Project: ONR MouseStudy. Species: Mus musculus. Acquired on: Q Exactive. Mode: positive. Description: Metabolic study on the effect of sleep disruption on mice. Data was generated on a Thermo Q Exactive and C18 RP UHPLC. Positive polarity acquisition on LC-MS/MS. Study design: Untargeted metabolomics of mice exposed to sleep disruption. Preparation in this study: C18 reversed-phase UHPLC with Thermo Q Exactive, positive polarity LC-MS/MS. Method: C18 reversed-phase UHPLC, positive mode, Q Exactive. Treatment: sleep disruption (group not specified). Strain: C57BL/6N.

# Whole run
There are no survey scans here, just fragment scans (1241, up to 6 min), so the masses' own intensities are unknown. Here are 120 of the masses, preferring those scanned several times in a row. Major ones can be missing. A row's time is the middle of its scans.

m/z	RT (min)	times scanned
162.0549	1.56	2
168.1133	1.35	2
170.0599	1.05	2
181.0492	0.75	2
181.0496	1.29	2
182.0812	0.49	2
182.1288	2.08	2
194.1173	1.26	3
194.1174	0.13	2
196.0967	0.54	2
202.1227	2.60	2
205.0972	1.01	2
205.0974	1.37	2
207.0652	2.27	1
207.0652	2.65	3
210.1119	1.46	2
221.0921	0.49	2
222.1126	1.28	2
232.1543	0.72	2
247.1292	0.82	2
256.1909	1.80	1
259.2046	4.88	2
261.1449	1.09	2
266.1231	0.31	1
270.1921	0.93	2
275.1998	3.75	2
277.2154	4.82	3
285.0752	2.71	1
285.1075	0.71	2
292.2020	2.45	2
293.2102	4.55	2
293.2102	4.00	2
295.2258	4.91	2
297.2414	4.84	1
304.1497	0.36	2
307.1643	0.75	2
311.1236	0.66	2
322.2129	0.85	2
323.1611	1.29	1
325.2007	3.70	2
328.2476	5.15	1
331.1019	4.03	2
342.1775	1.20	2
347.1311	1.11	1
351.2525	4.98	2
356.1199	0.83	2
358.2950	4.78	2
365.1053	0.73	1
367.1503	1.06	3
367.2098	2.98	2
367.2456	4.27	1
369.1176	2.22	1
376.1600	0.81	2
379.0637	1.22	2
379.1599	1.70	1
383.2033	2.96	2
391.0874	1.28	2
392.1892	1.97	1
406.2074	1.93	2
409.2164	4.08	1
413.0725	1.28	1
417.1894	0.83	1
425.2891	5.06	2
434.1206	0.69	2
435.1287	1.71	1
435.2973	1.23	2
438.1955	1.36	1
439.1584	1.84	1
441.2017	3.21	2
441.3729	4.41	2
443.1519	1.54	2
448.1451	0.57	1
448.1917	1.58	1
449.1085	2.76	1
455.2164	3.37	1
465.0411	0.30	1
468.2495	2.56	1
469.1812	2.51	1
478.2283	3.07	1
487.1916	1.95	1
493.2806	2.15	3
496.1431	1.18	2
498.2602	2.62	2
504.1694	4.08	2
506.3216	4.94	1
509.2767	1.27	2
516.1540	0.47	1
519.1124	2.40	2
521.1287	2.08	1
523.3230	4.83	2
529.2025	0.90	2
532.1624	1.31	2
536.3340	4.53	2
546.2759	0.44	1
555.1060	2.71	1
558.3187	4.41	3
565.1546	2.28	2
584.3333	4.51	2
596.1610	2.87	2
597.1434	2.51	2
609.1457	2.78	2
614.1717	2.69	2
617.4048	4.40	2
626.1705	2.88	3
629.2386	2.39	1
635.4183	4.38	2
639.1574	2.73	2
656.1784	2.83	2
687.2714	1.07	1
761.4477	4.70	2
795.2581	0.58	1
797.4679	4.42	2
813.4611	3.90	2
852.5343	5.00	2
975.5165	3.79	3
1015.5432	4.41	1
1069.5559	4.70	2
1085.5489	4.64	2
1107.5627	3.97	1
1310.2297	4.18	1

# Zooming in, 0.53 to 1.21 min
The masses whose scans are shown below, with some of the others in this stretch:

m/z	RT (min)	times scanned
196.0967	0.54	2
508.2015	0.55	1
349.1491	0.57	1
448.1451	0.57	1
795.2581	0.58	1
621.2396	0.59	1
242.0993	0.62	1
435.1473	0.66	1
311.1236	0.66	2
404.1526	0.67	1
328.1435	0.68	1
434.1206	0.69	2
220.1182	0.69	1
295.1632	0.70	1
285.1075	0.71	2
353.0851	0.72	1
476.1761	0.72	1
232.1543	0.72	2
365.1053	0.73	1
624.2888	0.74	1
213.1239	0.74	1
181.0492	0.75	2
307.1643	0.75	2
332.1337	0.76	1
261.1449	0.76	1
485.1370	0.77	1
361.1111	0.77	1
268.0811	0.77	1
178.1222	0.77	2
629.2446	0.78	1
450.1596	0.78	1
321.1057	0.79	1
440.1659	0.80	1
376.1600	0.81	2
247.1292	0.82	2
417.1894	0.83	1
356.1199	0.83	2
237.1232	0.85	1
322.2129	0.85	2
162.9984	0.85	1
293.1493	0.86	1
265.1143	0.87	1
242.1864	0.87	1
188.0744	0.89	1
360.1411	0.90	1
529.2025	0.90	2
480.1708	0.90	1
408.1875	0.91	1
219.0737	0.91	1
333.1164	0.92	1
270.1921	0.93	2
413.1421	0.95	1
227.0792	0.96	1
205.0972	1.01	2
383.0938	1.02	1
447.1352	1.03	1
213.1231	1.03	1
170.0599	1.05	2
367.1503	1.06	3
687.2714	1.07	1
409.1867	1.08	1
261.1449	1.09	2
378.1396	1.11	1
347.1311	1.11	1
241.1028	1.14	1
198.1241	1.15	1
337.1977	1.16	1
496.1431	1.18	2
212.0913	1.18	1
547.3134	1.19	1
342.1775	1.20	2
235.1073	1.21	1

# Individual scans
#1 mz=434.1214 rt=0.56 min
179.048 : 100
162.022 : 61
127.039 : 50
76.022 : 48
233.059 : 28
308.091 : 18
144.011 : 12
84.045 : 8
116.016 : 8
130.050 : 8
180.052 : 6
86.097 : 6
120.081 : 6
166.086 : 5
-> Assigned ions: 162.022 C5H8NO3S+, 127.039 C6H7O3+. Ion C16H24N3O9S+, likely [M+H]+ of C16H23N3O9S; structure open. (p = 0.95)

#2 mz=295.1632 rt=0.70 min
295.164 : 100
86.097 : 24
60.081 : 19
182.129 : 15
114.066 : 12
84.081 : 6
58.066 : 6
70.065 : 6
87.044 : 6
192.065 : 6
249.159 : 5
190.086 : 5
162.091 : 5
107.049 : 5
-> Ion formula probably C15H23N2O4+. This scan alone may not settle the call. (p = 0.59)

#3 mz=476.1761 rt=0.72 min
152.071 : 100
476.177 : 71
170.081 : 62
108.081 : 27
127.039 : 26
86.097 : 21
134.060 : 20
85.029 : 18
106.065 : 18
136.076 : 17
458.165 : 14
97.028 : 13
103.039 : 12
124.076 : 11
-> The ion is C20H30NO12+. (p = 1.00)

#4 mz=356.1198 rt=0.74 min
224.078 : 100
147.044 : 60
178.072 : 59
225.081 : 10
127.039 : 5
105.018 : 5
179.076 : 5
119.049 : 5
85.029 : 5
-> Ion C13H18N5O7+, likely [M+H]+ of C13H17N5O7; structure open. (p = 0.99).
Candidates for C13H17N5O7 [M+H]+, with the chance of each: CC(Nc1nc(O)c2ncn(C3OC(CO)C(O)C3O)c2n1)C(=O)O, p=0.15; none of these, p=0.85

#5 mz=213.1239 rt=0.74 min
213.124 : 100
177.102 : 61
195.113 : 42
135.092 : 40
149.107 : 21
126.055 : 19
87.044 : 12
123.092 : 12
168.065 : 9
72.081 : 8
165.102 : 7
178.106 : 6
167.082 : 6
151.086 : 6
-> Ion C10H17N2O3+, likely [M+H]+ of C10H16N2O3; structure open. (p = 0.96)

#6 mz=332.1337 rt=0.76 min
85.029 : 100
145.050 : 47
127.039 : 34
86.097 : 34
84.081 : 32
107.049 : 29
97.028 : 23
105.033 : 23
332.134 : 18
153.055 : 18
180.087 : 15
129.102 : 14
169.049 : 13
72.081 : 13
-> The ion is C14H22NO8+. (p = 1.00)

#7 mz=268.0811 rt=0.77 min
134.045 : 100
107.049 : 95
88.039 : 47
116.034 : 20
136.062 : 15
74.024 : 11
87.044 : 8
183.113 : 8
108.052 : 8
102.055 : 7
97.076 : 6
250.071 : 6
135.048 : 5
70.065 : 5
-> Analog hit: Phenylacetylaspartic acid | O=C(O)CC(NC(=O)Cc1ccccc1)C(=O)O | [M+H]+ | delta +15.9949 | +O. So [M+H]+ of C12H13NO6. Most simply an extra oxygen (hydroxylated or oxidized form), position undetermined. Treat the relationship as a lead only.

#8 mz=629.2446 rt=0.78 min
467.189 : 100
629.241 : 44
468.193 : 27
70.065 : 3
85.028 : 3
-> Ion C27H42NaO15+, likely [M+Na]+ of C27H42O15; structure open. (p = 0.95)

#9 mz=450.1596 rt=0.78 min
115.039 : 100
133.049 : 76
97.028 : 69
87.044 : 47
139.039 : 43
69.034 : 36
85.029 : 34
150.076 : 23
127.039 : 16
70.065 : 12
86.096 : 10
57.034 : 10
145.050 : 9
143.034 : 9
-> Fragment formulas: 139.039 C7H7O3+, 133.049 C5H9O4+, 115.039 C5H7O3+, 97.028 C5H5O2+, 87.044 C4H7O2+, 69.034 C4H5O+. The ion is C18H28NO12+. (p = 1.00)

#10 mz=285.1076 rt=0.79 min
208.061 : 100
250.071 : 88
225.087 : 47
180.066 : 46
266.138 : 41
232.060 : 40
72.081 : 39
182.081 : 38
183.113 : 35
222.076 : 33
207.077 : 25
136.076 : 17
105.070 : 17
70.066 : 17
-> Appears at about the same time as scan 7, and the two masses fit one molecule, C12H13NO6, as [M+H]+ there and [M+NH4]+ here. The ion is then C12H17N2O6+.

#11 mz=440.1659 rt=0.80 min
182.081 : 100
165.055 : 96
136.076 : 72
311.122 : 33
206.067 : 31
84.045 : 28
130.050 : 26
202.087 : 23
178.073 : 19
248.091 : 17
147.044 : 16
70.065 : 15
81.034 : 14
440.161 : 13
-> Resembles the [M+H]+ spectrum of Glutamyltyrosine (NC(CCC(O)=NC(Cc1ccc(O)cc1)C(=O)O)C(=O)O, m/z 311.1238); the precursor differs by +C5H7NO3. Formula C19H25N3O9, [M+H]+. The scaffold is a hypothesis.

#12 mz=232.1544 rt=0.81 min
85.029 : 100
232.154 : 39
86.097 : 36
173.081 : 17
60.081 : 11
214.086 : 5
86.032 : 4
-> [M+H]+ of CAR 4:0, C11H21NO4 (rule-based lipid annotation).

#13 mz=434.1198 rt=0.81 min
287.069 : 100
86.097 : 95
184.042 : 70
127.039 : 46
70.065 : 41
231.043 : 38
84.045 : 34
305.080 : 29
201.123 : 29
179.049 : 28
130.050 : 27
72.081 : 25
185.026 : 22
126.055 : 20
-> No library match. Formula: undetermined. Low-mass fragments fit 130.050 C5H8NO3+, 86.097 C5H12N+, 84.045 C4H6NO+, 72.081 C4H10N+, 70.065 C4H8N+.

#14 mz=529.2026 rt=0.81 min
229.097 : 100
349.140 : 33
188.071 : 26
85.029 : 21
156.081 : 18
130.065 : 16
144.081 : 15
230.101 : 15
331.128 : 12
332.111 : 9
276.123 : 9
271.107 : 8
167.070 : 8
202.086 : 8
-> Ion C23H33N2O12+, likely [M+H]+ of C23H32N2O12; structure open. (p = 0.97)

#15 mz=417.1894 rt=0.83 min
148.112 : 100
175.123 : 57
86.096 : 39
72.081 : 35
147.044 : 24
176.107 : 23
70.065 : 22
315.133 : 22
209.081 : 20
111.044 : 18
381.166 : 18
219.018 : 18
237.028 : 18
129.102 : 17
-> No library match. Formula: undetermined. Low-mass fragments fit 148.112 C10H14N+, 86.096 C5H12N+, 72.081 C4H10N+, 70.065 C4H8N+.

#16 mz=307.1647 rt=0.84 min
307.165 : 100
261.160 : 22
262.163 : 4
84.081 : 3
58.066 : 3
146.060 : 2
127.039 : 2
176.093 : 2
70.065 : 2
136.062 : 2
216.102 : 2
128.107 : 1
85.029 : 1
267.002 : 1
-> The ion is C16H23N2O4+. (p = 0.99)

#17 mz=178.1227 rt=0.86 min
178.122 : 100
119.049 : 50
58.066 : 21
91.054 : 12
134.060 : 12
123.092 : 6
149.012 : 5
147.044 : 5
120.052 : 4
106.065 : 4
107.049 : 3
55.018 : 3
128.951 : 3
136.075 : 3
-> The ion is C11H16NO+. (p = 1.00).
Candidates for C11H16NO [M]+, with the chance of each: (3-formylphenyl)methyl-trimethylazanium, C[N+](C)(C)Cc1cccc(C=O)c1, p=0.33; (2-formylphenyl)methyl-trimethylazanium, C[N+](C)(C)Cc1ccccc1C=O, p=0.27; trimethyl(phenacyl)azanium, C[N+](C)(C)CC(=O)c1ccccc1, p=0.16; (4-formylphenyl)methyl-trimethylazanium, C[N+](C)(C)Cc1ccc(C=O)cc1, p=0.04; none of these, p=0.20

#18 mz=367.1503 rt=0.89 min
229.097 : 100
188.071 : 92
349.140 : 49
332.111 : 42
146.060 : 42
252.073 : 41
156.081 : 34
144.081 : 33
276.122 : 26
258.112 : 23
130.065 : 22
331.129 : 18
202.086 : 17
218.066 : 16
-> C17H22N2O7, [M+H]+: 1-beta-D-Glucopyranosyl-L-tryptophan or an isomer (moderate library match). OCC1OC(n2cc(CC(N)C(=O)O)c3ccccc32)C(O)C(O)C1O

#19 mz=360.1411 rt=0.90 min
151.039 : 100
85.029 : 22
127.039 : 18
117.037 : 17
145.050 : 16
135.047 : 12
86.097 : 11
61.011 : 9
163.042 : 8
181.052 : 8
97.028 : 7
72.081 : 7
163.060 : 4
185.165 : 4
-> Ion formula probably C17H23NNaO6+. This ion alone may not settle the call. (p = 0.86)

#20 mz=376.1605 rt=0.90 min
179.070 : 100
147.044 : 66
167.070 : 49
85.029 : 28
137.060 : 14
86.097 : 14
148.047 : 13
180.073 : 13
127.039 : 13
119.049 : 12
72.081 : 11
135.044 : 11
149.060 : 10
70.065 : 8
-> Ion C16H26NO9+, likely [M+NH4]+ of C16H22O9; structure open. (p = 0.91).
Candidates for C16H22O9 [M+NH4]+, with the chance of each: COc1cc(C2OC2CO)ccc1OC1OC(CO)C(O)C(O)C1O (in silico), p=0.06; COc1cc(C2OC3OC(CO)C(O)C(O)C3OC2CO)ccc1O, p=0.05; none of these, p=0.89

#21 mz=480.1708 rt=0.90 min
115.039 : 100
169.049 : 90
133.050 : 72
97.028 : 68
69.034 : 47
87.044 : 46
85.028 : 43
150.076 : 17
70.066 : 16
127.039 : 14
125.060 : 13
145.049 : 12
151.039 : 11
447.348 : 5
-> Ion C19H30NO13+, likely [M+NH4]+ of C19H26O13; structure open. (p = 0.99).
Candidates for C19H26O13 [M+NH4]+, with the chance of each: COc1cc(C(=O)OC2OC(CO)C(O)C(O)C2OC2OCC(O)(CO)C2O)ccc1O, p=0.05; COc1cc(C(=O)O)ccc1OC1OC(COC2OCC(O)(CO)C2O)C(O)C(O)C1O (in silico), p=0.04; COc1cc(C(=O)O)ccc1OC1OC(CO)C(O)C(O)C1OC1OCC(O)(CO)C1O (in silico), p=0.03; none of these, p=0.88

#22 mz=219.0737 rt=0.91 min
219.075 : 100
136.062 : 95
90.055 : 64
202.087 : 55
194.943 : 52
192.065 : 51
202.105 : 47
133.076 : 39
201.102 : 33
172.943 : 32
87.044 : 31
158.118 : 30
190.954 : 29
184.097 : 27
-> Assigned ions: 133.076 C8H9N2+, 90.055 C3H8NO2+. Ion formula probably C9H12N2NaO3+.

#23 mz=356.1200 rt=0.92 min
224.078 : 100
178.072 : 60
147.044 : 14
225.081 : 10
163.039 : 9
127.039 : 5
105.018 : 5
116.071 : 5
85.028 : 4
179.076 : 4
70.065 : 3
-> Ion C13H18N5O7+, likely [M+H]+ of C13H17N5O7; structure open. (p = 0.99).
Candidates for C13H17N5O7 [M+H]+, with the chance of each: CC(Nc1nc(O)c2ncn(C3OC(CO)C(O)C3O)c2n1)C(=O)O, p=0.15; none of these, p=0.85

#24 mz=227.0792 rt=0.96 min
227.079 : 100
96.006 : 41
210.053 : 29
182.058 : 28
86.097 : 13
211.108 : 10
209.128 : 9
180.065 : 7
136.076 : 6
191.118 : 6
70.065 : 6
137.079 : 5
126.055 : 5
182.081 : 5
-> Fragment formulas: 210.053 C11H9NNaO2+, 182.058 C10H9NNaO+, 136.076 C8H10NO+, 96.006 C2H3NNaO2+. Ion C11H12N2NaO2+, likely [M+Na]+ of C11H12N2O2; structure open. (p = 0.90).
Candidates for C11H12N2O2 [M+Na]+, with the chance of each: Tryptophan, NC(Cc1c[nH]c2ccccc12)C(=O)O, p=0.38; none of these, p=0.62

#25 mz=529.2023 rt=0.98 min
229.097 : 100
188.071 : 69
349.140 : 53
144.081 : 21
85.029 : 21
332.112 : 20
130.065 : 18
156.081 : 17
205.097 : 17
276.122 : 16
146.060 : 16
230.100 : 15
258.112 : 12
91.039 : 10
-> Peaks explained: 229.097 C13H13N2O2+, 188.071 C11H10NO2+. Ion C23H33N2O12+, likely [M+H]+ of C23H32N2O12; structure open. (p = 0.97)

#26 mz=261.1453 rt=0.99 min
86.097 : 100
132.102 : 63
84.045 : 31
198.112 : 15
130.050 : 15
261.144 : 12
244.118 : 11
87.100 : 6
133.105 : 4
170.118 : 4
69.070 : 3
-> Putatively gamma-Glutamylleucine (C11H20N2O5, [M+H]+): C(C)(C)CC(N=C(O)CCC(N)C(=O)O)C(=O)O A positional isomer or stereoisomer could give the same spectrum.

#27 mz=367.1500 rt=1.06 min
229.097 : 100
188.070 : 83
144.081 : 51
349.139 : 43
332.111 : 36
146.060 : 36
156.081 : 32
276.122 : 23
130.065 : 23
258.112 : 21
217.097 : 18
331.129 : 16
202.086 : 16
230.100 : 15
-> [M+H]+ of C17H22N2O7. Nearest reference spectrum 1-beta-D-Glucopyranosyl-L-tryptophan, NC(Cc1cn(C2OC(CO)C(O)C(O)C2O)c2ccccc12)C(=O)O; the fit is partial, so an isomer is as likely.

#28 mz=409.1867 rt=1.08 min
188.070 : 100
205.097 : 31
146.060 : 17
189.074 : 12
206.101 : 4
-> The ion is C22H25N4O4+. (p = 0.99)

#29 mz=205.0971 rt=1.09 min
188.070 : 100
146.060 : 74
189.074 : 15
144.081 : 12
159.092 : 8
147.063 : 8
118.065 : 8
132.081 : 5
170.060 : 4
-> Comes out with scan 24, and the two masses fit one molecule, C11H12N2O2, as [M+Na]+ there and [M+H]+ here. Fragments: 188.070 C11H10NO2+, 146.060 C9H8NO+. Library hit: Tryptophan; C11H12N2O2; [M+H]+; NC(Cc1c[nH]c2ccccc12)C(=O)O. Ambiguous: O=C(O)CNCc1c[nH]c2ccccc12 fits too.

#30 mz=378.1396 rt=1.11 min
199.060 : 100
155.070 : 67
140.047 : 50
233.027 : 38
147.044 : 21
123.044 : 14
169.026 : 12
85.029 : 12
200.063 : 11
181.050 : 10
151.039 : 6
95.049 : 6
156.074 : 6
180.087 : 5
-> Fragment formulas: 199.060 C9H11O5+, 155.070 C8H11O3+, 147.044 C9H7O2+. Glucosyringic acid, COc1cc(C(=O)O)cc(OC)c1OC1OC(CO)C(O)C(O)C1O or a close isomer (C15H20O10, [M+NH4]+). (p = 0.92).
Candidates for C15H20O10 [M+NH4]+, with the chance of each: Glucosyringic acid, COc1cc(C(=O)O)cc(OC)c1OC1OC(CO)C(O)C(O)C1O, p=0.39; Benzoic acid + 1O, 2MeO, O-Hex, COc1cc(C(=O)OC2OC(CO)C(O)C(O)C2O)cc(OC)c1O, p=0.12; none of these, p=0.49

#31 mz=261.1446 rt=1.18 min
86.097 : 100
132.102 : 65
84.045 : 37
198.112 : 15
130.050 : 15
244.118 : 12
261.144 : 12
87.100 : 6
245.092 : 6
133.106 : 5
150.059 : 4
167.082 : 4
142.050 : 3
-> Assigned ions: 198.112 C10H16NO3+, 132.102 C6H14NO2+, 86.097 C5H12N+, 84.045 C4H6NO+. C11H20N2O5, seen as [M+H]+. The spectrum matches gamma-Glutamylleucine, C(=O)(O)C(N)CCC(O)=NC(CC(C)C)C(=O)O (MSI level 2). A positional isomer or stereoisomer could give the same spectrum.

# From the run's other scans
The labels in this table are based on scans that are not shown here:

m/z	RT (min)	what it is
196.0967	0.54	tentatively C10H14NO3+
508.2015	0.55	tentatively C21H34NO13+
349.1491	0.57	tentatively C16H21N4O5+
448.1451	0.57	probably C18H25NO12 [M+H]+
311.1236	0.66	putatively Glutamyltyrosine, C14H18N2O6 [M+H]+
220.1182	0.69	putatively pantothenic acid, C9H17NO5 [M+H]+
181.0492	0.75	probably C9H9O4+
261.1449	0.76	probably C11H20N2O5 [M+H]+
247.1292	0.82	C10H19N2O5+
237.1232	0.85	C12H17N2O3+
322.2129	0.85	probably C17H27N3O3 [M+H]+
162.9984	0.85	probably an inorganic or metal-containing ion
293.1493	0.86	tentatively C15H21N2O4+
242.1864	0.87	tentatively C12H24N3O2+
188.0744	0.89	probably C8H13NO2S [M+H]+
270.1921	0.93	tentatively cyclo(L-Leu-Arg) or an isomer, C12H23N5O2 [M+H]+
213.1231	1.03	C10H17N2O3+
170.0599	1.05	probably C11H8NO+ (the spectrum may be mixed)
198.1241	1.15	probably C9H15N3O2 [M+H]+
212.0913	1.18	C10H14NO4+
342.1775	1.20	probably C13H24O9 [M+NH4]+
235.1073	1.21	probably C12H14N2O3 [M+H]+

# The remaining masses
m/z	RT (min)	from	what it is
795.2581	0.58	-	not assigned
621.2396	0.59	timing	probably [2M+H]+ of the molecule that gives 311.1236 (putatively Glutamyltyrosine)
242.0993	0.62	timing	probably [M+Na]+ of the molecule that gives 220.1182 (putatively pantothenic acid)
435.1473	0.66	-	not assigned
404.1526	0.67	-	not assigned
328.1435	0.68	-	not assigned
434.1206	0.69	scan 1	probably C16H23N3O9S [M+H]+
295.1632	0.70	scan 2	tentatively C15H23N2O4+
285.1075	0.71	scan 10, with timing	probably [M+NH4]+ of the molecule that gives 268.0811 (C12H13NO6)
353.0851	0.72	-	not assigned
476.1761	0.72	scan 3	C20H30NO12+
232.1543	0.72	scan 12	CAR 4:0, C11H21NO4 [M+H]+
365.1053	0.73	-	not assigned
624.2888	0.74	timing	probably [M+NH4]+ of the molecule that gives 629.2446 (C27H42O15)
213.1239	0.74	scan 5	probably C10H16N2O3 [M+H]+
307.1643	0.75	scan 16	C16H23N2O4+
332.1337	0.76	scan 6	C14H22NO8+
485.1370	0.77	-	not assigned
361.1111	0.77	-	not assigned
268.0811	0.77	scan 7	probably C12H13NO6 [M+H]+
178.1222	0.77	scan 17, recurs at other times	C11H16NO+ (perhaps background, or a peak's tail)
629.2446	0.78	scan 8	probably C27H42O15 [M+Na]+
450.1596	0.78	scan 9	C18H28NO12+
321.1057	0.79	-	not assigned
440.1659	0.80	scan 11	probably C19H25N3O9 [M+H]+
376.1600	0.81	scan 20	probably C16H22O9 [M+NH4]+
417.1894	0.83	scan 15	not assigned
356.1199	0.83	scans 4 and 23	probably C13H17N5O7 [M+H]+
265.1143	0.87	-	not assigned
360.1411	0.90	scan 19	tentatively C17H23NNaO6+
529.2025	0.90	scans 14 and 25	probably C23H32N2O12 [M+H]+
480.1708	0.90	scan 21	probably C19H26O13 [M+NH4]+
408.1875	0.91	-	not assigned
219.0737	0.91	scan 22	tentatively C9H12N2NaO3+
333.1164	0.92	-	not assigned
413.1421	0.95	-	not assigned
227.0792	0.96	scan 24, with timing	probably [M+Na]+ of the molecule that gives 205.0972 (putatively Tryptophan or an isomer)
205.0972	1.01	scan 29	putatively Tryptophan or an isomer, C11H12N2O2 [M+H]+
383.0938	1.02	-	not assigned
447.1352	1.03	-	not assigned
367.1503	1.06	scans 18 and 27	tentatively 1-beta-D-Glucopyranosyl-L-tryptophan or an isomer, C17H22N2O7 [M+H]+
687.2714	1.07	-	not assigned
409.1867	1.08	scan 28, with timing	probably [2M+H]+ of the molecule that gives 205.0972 (putatively Tryptophan or an isomer)
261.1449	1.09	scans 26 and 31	putatively gamma-Glutamylleucine or an isomer, C11H20N2O5 [M+H]+
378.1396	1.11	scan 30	Glucosyringic acid or an isomer, C15H20O10 [M+NH4]+
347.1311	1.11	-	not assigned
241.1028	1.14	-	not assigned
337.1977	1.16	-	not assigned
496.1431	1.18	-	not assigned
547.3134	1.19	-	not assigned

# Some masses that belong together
- At 0.66 min, 2 masses probably come from one molecule, putatively Glutamyltyrosine (C14H18N2O6): 311.1236 [M+H]+ and 621.2396 [2M+H]+.
- At 0.69 min, 2 masses probably come from one molecule, putatively pantothenic acid (C9H17NO5): 220.1182 [M+H]+ and 242.0993 [M+Na]+.
- At 0.77 min, 2 masses probably come from one molecule, C12H13NO6: 268.0811 [M+H]+ and 285.1075 [M+NH4]+.
- At 0.78 min, 2 masses probably come from one molecule, C27H42O15: 629.2446 [M+Na]+ and 624.2888 [M+NH4]+.
- At 1.01 min, 3 masses probably come from one molecule, putatively Tryptophan or an isomer (C11H12N2O2): 205.0972 [M+H]+, 227.0792 [M+Na]+ and 409.1867 [2M+H]+.